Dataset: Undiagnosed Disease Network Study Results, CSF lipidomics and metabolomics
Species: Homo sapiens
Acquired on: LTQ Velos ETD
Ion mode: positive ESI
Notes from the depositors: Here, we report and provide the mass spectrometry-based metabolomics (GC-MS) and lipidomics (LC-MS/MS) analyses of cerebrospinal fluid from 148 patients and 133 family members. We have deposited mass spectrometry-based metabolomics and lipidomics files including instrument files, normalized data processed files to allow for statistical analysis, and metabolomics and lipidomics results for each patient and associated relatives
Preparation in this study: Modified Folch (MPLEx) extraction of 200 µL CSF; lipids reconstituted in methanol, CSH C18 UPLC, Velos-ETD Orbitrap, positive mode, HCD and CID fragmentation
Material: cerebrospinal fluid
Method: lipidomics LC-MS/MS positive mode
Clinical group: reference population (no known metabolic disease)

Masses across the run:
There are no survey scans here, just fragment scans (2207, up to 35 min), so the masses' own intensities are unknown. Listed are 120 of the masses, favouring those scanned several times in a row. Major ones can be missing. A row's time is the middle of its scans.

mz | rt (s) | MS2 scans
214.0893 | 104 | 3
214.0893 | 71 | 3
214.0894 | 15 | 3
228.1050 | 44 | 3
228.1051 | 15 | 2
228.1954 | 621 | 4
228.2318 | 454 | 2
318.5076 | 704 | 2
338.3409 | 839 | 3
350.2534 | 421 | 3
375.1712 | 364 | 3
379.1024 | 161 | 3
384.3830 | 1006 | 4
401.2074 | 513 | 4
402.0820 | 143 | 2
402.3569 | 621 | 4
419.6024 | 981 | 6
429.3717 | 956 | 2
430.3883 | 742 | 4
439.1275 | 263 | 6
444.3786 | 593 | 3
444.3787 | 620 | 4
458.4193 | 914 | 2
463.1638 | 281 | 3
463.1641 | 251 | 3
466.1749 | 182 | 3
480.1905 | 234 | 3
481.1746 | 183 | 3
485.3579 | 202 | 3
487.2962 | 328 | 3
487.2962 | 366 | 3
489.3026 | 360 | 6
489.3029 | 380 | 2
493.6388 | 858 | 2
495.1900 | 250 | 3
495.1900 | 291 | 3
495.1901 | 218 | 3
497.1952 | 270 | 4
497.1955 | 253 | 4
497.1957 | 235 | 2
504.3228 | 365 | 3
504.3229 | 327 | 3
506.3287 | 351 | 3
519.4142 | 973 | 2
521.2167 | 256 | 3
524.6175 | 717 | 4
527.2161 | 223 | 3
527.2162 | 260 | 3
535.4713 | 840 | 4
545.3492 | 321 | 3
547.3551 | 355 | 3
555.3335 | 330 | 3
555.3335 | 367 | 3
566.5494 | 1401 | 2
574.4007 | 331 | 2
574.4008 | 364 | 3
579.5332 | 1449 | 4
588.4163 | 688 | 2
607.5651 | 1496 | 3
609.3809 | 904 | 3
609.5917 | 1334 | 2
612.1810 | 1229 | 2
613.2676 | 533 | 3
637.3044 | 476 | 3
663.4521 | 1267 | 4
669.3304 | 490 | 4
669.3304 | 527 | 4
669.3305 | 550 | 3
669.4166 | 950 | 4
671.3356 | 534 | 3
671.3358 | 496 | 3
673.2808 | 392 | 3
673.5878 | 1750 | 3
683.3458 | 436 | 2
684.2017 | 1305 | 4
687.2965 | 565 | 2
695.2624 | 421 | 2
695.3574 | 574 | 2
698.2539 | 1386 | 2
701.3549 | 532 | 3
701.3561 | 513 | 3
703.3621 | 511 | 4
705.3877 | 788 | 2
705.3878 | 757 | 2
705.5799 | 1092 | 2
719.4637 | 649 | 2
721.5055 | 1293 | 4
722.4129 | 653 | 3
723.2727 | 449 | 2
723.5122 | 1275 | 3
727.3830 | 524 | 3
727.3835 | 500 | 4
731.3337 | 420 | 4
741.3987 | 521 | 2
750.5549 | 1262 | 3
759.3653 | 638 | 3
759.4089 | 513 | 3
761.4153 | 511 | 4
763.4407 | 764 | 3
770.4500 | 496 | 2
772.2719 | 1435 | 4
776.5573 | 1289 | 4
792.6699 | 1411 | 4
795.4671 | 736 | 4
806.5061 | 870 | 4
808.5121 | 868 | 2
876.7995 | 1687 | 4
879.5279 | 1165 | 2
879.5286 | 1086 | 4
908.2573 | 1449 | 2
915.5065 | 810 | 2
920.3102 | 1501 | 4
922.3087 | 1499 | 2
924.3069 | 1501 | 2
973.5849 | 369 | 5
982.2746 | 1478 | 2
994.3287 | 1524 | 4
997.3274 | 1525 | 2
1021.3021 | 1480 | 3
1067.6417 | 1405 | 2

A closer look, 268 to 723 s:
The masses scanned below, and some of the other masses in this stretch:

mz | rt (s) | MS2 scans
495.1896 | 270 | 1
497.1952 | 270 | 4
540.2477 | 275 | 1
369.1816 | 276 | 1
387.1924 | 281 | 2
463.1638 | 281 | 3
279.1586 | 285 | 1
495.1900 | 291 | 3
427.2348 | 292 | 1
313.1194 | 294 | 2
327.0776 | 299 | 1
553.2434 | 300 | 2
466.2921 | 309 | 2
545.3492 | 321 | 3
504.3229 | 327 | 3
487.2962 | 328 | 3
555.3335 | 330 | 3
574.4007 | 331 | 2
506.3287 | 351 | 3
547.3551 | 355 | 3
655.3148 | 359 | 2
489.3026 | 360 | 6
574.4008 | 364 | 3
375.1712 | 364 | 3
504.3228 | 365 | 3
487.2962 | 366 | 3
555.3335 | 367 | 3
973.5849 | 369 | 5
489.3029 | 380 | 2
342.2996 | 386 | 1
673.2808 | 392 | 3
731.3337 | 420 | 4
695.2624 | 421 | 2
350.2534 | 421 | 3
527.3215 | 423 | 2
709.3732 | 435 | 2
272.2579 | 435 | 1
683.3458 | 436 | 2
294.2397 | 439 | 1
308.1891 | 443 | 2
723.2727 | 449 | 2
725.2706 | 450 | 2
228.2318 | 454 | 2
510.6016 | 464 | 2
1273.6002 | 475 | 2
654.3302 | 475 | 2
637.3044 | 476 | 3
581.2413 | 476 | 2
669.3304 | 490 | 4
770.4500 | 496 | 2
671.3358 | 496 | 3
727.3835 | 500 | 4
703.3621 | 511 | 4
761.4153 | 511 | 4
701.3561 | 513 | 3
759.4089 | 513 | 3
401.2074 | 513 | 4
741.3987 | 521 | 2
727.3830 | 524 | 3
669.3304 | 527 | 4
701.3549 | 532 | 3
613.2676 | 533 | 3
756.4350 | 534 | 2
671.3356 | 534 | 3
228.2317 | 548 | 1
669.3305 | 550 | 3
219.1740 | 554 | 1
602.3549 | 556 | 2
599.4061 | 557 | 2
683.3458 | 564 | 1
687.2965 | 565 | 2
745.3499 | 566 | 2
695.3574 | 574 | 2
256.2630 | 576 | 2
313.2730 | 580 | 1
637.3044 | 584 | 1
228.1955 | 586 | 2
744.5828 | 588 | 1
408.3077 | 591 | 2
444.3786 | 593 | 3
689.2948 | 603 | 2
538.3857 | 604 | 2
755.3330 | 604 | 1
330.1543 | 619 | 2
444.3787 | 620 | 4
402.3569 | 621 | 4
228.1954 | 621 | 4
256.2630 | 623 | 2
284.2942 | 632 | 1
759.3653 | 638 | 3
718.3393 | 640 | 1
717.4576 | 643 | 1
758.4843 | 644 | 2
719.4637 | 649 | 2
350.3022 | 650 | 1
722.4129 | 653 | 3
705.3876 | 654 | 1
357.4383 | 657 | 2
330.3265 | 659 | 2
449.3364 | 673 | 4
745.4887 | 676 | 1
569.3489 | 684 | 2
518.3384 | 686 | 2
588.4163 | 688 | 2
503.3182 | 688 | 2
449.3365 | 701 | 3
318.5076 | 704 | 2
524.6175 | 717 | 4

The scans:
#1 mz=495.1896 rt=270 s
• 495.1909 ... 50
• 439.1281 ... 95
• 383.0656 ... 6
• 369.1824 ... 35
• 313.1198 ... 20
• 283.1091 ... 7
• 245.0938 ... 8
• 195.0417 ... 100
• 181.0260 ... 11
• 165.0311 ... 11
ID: Losses from the precursor: C4H8 to 439.1281. Formula candidates: C21H37O9P2+, score 0.87. The first would be C21H36O9P2 as [M+H]+. Under C21H37O9P2+: fragments: 439.1281 C17H29O9P2+, 383.0656 C13H21O9P2+, 369.1824 C19H30O5P+, 313.1198 C15H22O5P+, 283.1091 C14H20O4P+, 245.0938 C11H18O4P+, 195.0417 C6H12O5P+, 181.0260 C5H10O5P+, 165.0311 C5H10O4P+. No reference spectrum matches.

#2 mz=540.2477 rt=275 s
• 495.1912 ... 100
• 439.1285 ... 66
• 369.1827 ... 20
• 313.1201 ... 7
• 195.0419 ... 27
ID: Losses from the precursor: C2H7N to 495.1912. Formula candidates: C25H44KNO7P+, score 0.44. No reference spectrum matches.

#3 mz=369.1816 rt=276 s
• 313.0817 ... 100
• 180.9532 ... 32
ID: Tentative composition C21H25N2O4+. This scan alone may not settle the call. Much of the strong signal is not assigned to this ion.

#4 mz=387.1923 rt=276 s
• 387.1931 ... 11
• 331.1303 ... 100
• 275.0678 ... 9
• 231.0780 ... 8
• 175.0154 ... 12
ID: Losses from the precursor: C4H8 to 331.1303. Formula candidates: C19H32O6P+, score 0.59; C24H28NaO3+, score 0.09. Under C19H32O6P+: assigned ions: 331.1303 C15H24O6P+, 275.0678 C11H16O6P+, 231.0780 C10H16O4P+, 175.0154 C6H8O4P+. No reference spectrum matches.

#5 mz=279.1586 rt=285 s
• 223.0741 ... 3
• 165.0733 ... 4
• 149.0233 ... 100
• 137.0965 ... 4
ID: [M+H]+ of C16H22O4; a weak lead is Dibutyl phthalate, CCCCOC(=O)c1ccccc1C(=O)OCCCC or something close to it. (p = 0.51). Class: Benzene and substituted derivatives.
Peak assignments:
  149.0233 C8H5O3+ (C8H18O lost)

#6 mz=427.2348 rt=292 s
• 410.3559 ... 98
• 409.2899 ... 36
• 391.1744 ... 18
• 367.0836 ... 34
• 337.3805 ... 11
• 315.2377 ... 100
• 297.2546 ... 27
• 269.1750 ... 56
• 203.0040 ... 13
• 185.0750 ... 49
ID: No confident formula. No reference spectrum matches.

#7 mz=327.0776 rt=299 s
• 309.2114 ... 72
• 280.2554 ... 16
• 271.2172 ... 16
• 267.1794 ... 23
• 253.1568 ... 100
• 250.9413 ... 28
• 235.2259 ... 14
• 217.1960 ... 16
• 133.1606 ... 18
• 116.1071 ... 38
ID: Small ions: 116.1071 C6H14NO+. No confident formula. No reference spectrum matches.

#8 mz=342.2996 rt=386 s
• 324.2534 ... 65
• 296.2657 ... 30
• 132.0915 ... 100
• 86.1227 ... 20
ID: Ion formula C20H40NO3+; adduct and structure open. This scan alone may not settle the call. Much of the strong signal is not assigned to this ion.

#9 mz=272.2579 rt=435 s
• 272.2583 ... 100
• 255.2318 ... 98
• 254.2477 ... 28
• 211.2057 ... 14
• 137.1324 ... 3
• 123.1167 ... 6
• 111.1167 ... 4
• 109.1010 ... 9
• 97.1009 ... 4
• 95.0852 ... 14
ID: Tentative: Myristoyl Ethanolamide (C16H33NO2, [M+H]+), CCCCCCCCCCCCCC(=O)NCCO, or a close isomer. Shorthand NAE 14:0. The spectrum does not place double bonds or branches.
Peak assignments:
  272.2583 C16H34NO2+ (precursor)
  255.2318 C16H31O2+ (NH3 lost)
  254.2477 C16H32NO+ (H2O lost)
  211.2057 C14H27O+ (C2H7NO lost)
  123.1167 C9H15+
  111.1167 C8H15+ (C8H19NO2 lost)
  109.1010 C8H13+
  97.1009 C7H13+ (C9H21NO2 lost)
  95.0852 C7H11+

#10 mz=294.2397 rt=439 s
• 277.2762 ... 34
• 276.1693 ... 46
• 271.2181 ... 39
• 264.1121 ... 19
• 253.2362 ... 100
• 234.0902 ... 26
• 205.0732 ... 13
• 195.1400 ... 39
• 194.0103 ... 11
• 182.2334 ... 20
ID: Comes out with scan 9, and together they fit one molecule, C16H33NO2, as [M+H]+ there and [M+Na]+ here. The ion is then C16H33NNaO2+.

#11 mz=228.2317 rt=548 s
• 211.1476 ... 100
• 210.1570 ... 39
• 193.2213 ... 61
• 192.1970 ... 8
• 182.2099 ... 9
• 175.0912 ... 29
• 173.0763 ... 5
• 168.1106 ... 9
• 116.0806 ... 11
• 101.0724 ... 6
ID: Ion formula C14H30NO+; adduct and structure open. This scan alone may not settle the call. Much of the strong signal is not assigned to this ion.

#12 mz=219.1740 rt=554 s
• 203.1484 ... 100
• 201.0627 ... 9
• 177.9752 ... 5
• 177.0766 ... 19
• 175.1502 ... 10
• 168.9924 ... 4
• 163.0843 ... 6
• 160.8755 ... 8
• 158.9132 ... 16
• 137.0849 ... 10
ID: Tentative composition C15H23O+. This scan alone may not settle the call. Much of the strong signal is not assigned to this ion.

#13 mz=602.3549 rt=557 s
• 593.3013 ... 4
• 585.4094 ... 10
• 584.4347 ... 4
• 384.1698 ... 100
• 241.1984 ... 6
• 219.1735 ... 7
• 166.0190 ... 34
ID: Likely Cn1c(=O)n(Cc2cc(C(C)(C)C)c(O)c(C(C)(C)C)c2)c(=O)n(Cc2cc(C(C)(C)C)c(O)c(C(C)(C)C)c2)c1=O (C34H49N3O5, [M+Na]+). (p = 0.73). Class: Benzene and substituted derivatives. This scan alone may not settle the call.
Peak assignments:
  384.1698 C24H25NaO3+•
  219.1735 C15H23O+ from *Cc1cc(C(C)(C)C)c(O)c(C(C)(C)C)c1
Possible structures for C34H49N3O5 [M+Na]+ (probability):
  0.73 Cn1c(=O)n(Cc2cc(C(C)(C)C)c(O)c(C(C)(C)C)c2)c(=O)n(Cc2cc(C(C)(C)C)c(O)c(C(C)(C)C)c2)c1=O
  0.27 not listed

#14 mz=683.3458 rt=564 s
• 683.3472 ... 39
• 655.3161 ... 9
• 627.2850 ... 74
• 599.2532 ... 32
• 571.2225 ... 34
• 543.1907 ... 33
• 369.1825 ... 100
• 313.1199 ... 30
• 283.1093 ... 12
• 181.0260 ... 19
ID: Tentative composition C35H57O9P2+. This ion alone may not settle the call. (p = 0.71).
Peak assignments:
  683.3472 C35H57O9P2+ (precursor)
  655.3161 C33H53O9P2+ (C2H4 lost)
  627.2850 C31H49O9P2+ (C4H8 lost)
  599.2532 C29H45O9P2+ (C6H12 lost)
  571.2225 C27H41O9P2+ (C8H16 lost)
  543.1907 C25H37O9P2+ (C10H20 lost)
  369.1825 C19H30O5P+
  313.1199 C15H22O5P+
  283.1093 C14H20O4P+
  181.0260 C5H10O5P+

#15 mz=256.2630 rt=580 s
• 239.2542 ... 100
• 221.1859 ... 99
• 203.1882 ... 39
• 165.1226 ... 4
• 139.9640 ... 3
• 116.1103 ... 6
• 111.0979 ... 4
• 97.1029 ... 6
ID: Tentative composition C16H34NO+. This scan alone may not settle the call. Much of the strong signal is not assigned to this ion.

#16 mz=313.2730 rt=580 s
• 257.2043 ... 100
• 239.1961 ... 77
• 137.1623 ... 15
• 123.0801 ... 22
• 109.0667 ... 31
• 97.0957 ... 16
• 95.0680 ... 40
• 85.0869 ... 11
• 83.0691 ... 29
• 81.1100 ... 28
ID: Tentative composition C19H37O3+. This scan alone may not settle the call. Much of the strong signal is not assigned to this ion.

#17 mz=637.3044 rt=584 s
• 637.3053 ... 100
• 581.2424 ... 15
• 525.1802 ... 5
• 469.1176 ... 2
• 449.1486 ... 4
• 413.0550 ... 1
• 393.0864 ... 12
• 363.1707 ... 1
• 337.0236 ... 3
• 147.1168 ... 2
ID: Losses from the precursor: C4H8 to 581.2424. Small ions: 147.1168 C11H15+. Formula candidates: C34H45N4O6S+, score 0.12. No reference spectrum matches.

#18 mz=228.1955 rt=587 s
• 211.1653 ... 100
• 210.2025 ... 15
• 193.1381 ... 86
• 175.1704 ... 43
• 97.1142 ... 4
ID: Ion formula C13H26NO2+; adduct and structure open. This scan alone may not settle the call.

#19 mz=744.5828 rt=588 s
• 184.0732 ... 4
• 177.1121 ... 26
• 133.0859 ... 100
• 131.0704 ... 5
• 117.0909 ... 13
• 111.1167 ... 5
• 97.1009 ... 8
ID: [M+NH4]+ of C38H78O12; a weak lead is CCCCCCCCCCCCCCCCOCCOCCOCCOCCOCCOCCOCCOCCOCCOCCOCCO or something close to it. (p = 0.62). Class: Organooxygen compounds.
Peak assignments:
  177.1121 C8H17O4+
  133.0859 C6H13O3+
  131.0704 C6H11O3+
  117.0909 C6H13O2+
  111.1167 C8H15+
  97.1009 C7H13+

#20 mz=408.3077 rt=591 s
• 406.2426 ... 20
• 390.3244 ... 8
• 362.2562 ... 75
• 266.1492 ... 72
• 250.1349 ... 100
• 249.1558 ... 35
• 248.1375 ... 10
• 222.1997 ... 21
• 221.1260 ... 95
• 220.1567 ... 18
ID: Tentative composition C22H43NNaO4+. This ion alone may not settle the call. Much of the strong signal is not assigned to this ion.

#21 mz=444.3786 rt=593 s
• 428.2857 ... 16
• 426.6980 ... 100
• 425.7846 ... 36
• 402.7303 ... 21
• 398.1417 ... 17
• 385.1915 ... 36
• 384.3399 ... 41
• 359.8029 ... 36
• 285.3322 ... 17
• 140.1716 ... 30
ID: Tentative composition C24H50N3O4+. This scan alone may not settle the call.

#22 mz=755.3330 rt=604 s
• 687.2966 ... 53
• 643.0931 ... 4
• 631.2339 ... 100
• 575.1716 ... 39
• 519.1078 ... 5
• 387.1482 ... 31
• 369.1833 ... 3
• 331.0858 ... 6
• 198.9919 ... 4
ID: Formula candidates: C34H51N4O15+, score 0.08. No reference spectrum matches.

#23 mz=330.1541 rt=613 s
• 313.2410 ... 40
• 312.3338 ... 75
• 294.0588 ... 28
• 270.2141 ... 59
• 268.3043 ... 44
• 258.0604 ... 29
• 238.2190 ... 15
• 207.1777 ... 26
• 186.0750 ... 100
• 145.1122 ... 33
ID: Tentative composition C15H24NO7+.

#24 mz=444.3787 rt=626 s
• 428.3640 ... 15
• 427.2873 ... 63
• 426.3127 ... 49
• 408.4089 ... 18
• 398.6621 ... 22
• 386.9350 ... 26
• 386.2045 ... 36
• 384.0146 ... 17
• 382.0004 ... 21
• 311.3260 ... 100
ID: Reads as siloxane background ion. This scan alone may not settle the call. (p = 0.93)

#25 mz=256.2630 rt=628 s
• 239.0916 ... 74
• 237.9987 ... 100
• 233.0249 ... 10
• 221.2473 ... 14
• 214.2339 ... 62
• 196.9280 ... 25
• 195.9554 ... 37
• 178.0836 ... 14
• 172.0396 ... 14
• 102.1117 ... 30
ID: Tentative composition C16H34NO+.

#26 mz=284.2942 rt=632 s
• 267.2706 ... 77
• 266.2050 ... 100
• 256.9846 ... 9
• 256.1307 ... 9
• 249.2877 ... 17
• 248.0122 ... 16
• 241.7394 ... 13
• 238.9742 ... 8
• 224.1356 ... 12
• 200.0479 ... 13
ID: Tentative composition C18H38NO+.

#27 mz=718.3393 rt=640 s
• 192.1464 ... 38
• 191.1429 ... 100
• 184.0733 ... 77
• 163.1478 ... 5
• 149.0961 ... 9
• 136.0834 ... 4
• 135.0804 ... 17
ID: Small ions: 149.0961 C10H13O+, 135.0804 C9H11O+. No confident formula. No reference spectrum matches.

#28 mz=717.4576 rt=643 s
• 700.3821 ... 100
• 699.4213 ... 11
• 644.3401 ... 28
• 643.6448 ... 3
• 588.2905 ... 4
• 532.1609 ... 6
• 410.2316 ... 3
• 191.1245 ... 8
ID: Tentative composition C42H61N4O6+. This scan alone may not settle the call. Much of the strong signal is not assigned to this ion.

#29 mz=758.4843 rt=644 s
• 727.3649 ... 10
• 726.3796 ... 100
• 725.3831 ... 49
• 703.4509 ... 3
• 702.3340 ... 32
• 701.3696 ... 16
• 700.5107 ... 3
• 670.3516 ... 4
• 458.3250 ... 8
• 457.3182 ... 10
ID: Tentative composition C44H64N5O6+. This ion alone may not settle the call. Much of the strong signal is not assigned to this ion.

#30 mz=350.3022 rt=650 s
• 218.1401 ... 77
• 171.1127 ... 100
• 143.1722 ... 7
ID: Ion formula C20H41NNaO2+; adduct and structure open. This ion alone may not settle the call.

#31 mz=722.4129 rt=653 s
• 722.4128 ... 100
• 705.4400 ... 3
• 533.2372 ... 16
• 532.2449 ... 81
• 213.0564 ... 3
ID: [M+Na]+ of C42H57N3O6; best candidate, uncertain: Antioxidant TH-1790, Cc1cc(C(C)(C)C)c(O)c(C)c1Cn1c(=O)n(Cc2c(C)cc(C(C)(C)C)c(O)c2C)c(=O)n(Cc2c(C)cc(C(C)(C)C)c(O)c2C)c1=O. (p = 0.53). Class: Benzene and substituted derivatives. This scan alone may not settle the call.
Possible structures for C42H57N3O6 [M+Na]+ (probability):
  0.53 Antioxidant TH-1790, Cc1cc(C(C)(C)C)c(O)c(C)c1Cn1c(=O)n(Cc2c(C)cc(C(C)(C)C)c(O)c2C)c(=O)n(Cc2c(C)cc(C(C)(C)C)c(O)c2C)c1=O
  0.03 CCc1cc(Cn2c(=O)n(Cc3cc(CC)c(O)c(C(C)(C)C)c3)c(=O)n(Cc3cc(CC)c(O)c(C(C)(C)C)c3)c2=O)cc(C(C)(C)C)c1O
  0.03 CC(C)c1cc(Cn2c(=O)n(Cc3cc(C(C)C)c(O)c(C(C)C)c3)c(=O)n(Cc3cc(C(C)C)c(O)c(C(C)C)c3)c2=O)cc(C(C)C)c1O
  0.41 not listed

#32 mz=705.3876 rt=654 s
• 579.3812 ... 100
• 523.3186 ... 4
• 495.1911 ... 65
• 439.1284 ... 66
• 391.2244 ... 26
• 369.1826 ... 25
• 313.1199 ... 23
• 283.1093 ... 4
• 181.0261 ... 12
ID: Tentative composition C42H54N2NaO6+. This ion alone may not settle the call. (p = 0.65).
Peak assignments:
  495.1911 C30H27N2O5+
  439.1284 C26H19N2O5+
  391.2244 C24H32NaO3+
  369.1826 C24H26NaO2+
  313.1199 C20H18NaO2+
  181.0261 C10H6NaO2+

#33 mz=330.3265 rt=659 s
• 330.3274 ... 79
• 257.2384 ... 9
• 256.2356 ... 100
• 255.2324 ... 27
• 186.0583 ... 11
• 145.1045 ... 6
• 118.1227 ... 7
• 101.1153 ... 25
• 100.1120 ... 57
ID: Small ions: 118.1227 C6H16NO+, 100.1120 C6H14N+. No confident formula. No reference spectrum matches.

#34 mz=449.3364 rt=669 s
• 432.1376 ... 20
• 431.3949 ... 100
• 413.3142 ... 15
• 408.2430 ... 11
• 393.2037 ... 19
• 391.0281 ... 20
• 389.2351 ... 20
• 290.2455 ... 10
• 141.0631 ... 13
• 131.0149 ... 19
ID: Tentative composition C26H45N2O4+. This scan alone may not settle the call. Much of the strong signal is not assigned to this ion.

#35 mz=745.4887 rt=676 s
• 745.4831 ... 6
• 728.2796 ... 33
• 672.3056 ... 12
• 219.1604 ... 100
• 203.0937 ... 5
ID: Tentative composition C44H65N4O6+. This ion alone may not settle the call. (p = 0.73).
Peak assignments:
  745.4831 C44H65N4O6+ (precursor)
  219.1604 C12H19N4+

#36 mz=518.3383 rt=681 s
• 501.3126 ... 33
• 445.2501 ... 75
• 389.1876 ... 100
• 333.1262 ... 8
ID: Tentative composition C30H49NO4P+. This ion alone may not settle the call. (p = 0.55).
Peak assignments:
  501.3126 C30H46O4P+ (NH3 lost)
  445.2501 C26H38O4P+ (C4H11N lost)
  389.1876 C22H30O4P+ (C8H19N lost)

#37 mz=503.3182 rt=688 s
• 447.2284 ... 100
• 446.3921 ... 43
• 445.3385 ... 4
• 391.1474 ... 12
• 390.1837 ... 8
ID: Tentative composition C30H46O4P+. The selected precursor is its M+2 isotope peak.

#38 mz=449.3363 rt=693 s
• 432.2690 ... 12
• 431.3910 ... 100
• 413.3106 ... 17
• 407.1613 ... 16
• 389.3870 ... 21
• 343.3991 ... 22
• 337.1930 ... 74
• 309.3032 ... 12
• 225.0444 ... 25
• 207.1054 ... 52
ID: Tentative composition C26H45N2O4+. This scan alone may not settle the call. Much of the strong signal is not assigned to this ion.

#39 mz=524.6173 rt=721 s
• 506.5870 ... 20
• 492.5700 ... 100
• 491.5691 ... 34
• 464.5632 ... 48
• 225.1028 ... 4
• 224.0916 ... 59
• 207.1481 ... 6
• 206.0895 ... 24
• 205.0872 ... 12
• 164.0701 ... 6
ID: Reads as inorganic or metal-containing ion. This scan alone may not settle the call. (p = 0.78)

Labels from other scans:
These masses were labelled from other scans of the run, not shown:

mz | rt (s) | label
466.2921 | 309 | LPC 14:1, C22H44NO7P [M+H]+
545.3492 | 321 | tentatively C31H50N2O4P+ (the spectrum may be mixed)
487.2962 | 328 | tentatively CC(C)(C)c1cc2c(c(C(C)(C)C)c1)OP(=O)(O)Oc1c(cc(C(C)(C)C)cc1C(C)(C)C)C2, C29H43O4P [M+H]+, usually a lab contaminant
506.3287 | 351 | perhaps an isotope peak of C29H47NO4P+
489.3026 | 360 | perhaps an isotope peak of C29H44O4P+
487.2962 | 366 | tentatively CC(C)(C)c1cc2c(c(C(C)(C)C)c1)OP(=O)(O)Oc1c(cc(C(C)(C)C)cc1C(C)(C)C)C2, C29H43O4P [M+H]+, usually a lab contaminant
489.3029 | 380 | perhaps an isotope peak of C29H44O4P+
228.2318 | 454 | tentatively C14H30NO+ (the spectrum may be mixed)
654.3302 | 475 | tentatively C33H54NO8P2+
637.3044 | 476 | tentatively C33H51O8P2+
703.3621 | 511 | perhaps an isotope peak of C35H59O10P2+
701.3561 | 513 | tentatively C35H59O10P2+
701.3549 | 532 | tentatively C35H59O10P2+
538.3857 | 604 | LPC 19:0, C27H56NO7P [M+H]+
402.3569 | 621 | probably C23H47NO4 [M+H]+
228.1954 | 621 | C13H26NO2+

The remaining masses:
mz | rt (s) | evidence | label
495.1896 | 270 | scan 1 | no label
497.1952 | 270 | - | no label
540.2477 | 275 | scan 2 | no label
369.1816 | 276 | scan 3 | tentatively C21H25N2O4+ (the spectrum may be mixed)
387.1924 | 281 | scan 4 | no label
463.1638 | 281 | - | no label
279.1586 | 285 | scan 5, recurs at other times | tentatively Dibutyl phthalate or an isomer, C16H22O4 [M+H]+, usually a lab contaminant (perhaps background, or a peak's tail)
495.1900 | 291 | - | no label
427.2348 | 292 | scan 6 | no label
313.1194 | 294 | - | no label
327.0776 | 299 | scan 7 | no label
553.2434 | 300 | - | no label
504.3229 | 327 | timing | probably [M+NH4]+ of the molecule that gives 487.2962 (C29H43O4P), usually a lab contaminant
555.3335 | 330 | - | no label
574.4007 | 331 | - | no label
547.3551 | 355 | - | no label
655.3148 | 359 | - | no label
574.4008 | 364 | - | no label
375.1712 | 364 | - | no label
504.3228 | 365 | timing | probably [M+NH4]+ of the molecule that gives 487.2962 (C29H43O4P), usually a lab contaminant
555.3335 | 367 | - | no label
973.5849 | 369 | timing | probably [2M+H]+ of the molecule that gives 487.2962 (C29H43O4P), usually a lab contaminant
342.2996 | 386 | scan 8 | probably C20H40NO3+ (the spectrum may be mixed)
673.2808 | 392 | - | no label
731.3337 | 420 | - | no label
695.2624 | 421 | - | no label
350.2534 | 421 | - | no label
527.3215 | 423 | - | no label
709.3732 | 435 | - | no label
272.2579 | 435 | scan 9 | tentatively Myristoyl Ethanolamide or an isomer, C16H33NO2 [M+H]+
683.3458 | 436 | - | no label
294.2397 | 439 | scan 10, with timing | probably [M+Na]+ of the molecule that gives 272.2579 (tentatively Myristoyl Ethanolamide or an isomer)
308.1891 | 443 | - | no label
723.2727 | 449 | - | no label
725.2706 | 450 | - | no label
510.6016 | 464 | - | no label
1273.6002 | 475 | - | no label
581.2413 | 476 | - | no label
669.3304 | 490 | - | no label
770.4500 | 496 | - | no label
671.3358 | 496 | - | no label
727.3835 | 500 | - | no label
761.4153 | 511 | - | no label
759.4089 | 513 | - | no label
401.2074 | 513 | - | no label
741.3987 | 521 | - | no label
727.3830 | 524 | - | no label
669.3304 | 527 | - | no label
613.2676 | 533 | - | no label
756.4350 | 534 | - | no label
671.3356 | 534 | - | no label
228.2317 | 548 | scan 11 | probably C14H30NO+ (the spectrum may be mixed)
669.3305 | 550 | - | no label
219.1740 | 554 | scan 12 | tentatively C15H23O+ (the spectrum may be mixed)
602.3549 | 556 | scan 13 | likely Cn1c(=O)n(Cc2cc(C(C)(C)C)c(O)c(C(C)(C)C)c2)c(=O)n(Cc2cc(C(C)(C)C)c(O)c(C(C)(C)C)c2)c1=O, C34H49N3O5 [M+Na]+, usually a lab contaminant
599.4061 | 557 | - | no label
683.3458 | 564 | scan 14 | tentatively C35H57O9P2+
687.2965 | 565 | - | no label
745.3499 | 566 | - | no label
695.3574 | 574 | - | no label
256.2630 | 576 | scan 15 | tentatively C16H34NO+ (the spectrum may be mixed)
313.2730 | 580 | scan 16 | tentatively C19H37O3+ (the spectrum may be mixed)
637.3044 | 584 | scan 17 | no label
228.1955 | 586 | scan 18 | probably C13H26NO2+
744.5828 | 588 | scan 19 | tentatively CCCCCCCCCCCCCCCCOCCOCCOCCOCCOCCOCCOCCOCCOCCOCCOCCO or an isomer, C38H78O12 [M+NH4]+, usually a lab contaminant
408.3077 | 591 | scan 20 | tentatively C22H43NNaO4+ (the spectrum may be mixed)
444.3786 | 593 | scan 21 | tentatively C24H50N3O4+
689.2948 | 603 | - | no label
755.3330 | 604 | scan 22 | no label
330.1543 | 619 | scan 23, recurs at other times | tentatively C15H24NO7+ (perhaps background, or a peak's tail)
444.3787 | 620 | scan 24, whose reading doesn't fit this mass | no label
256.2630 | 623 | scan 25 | tentatively C16H34NO+
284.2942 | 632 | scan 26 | tentatively C18H38NO+
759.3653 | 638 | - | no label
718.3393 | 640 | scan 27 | no label
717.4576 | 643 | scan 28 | tentatively C42H61N4O6+ (the spectrum may be mixed)
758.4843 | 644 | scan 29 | tentatively C44H64N5O6+ (the spectrum may be mixed)
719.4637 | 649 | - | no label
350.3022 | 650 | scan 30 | probably C20H41NNaO2+
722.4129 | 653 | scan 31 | tentatively Antioxidant TH-1790, C42H57N3O6 [M+Na]+, usually a lab contaminant
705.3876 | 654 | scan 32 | tentatively C42H54N2NaO6+
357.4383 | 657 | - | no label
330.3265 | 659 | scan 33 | no label
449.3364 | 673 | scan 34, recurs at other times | tentatively C26H45N2O4+ (the spectrum may be mixed) (perhaps background, or a peak's tail)
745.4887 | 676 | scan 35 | tentatively C44H65N4O6+
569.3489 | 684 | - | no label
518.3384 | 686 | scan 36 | tentatively C30H49NO4P+
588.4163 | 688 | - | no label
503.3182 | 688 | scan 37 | perhaps an isotope peak of C30H46O4P+
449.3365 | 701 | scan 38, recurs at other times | tentatively C26H45N2O4+ (the spectrum may be mixed) (perhaps background, or a peak's tail)
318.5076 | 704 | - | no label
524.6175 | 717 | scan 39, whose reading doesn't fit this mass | no label

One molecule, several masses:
- At 328 s, 2 masses probably come from one molecule, tentatively CC(C)(C)c1cc2c(c(C(C)(C)C)c1)OP(=O)(O)Oc1c(cc(C(C)(C)C)cc1C(C)(C)C)C2 (C29H43O4P), usually a lab contaminant: 487.2962 [M+H]+ and 504.3229 [M+NH4]+.
- At 366 s, 3 masses probably come from one molecule, tentatively CC(C)(C)c1cc2c(c(C(C)(C)C)c1)OP(=O)(O)Oc1c(cc(C(C)(C)C)cc1C(C)(C)C)C2 (C29H43O4P), usually a lab contaminant: 487.2962 [M+H]+, 504.3228 [M+NH4]+ and 973.5849 [2M+H]+.
- At 435 s, 2 masses probably come from one molecule, tentatively Myristoyl Ethanolamide or an isomer (C16H33NO2): 272.2579 [M+H]+ and 294.2397 [M+Na]+.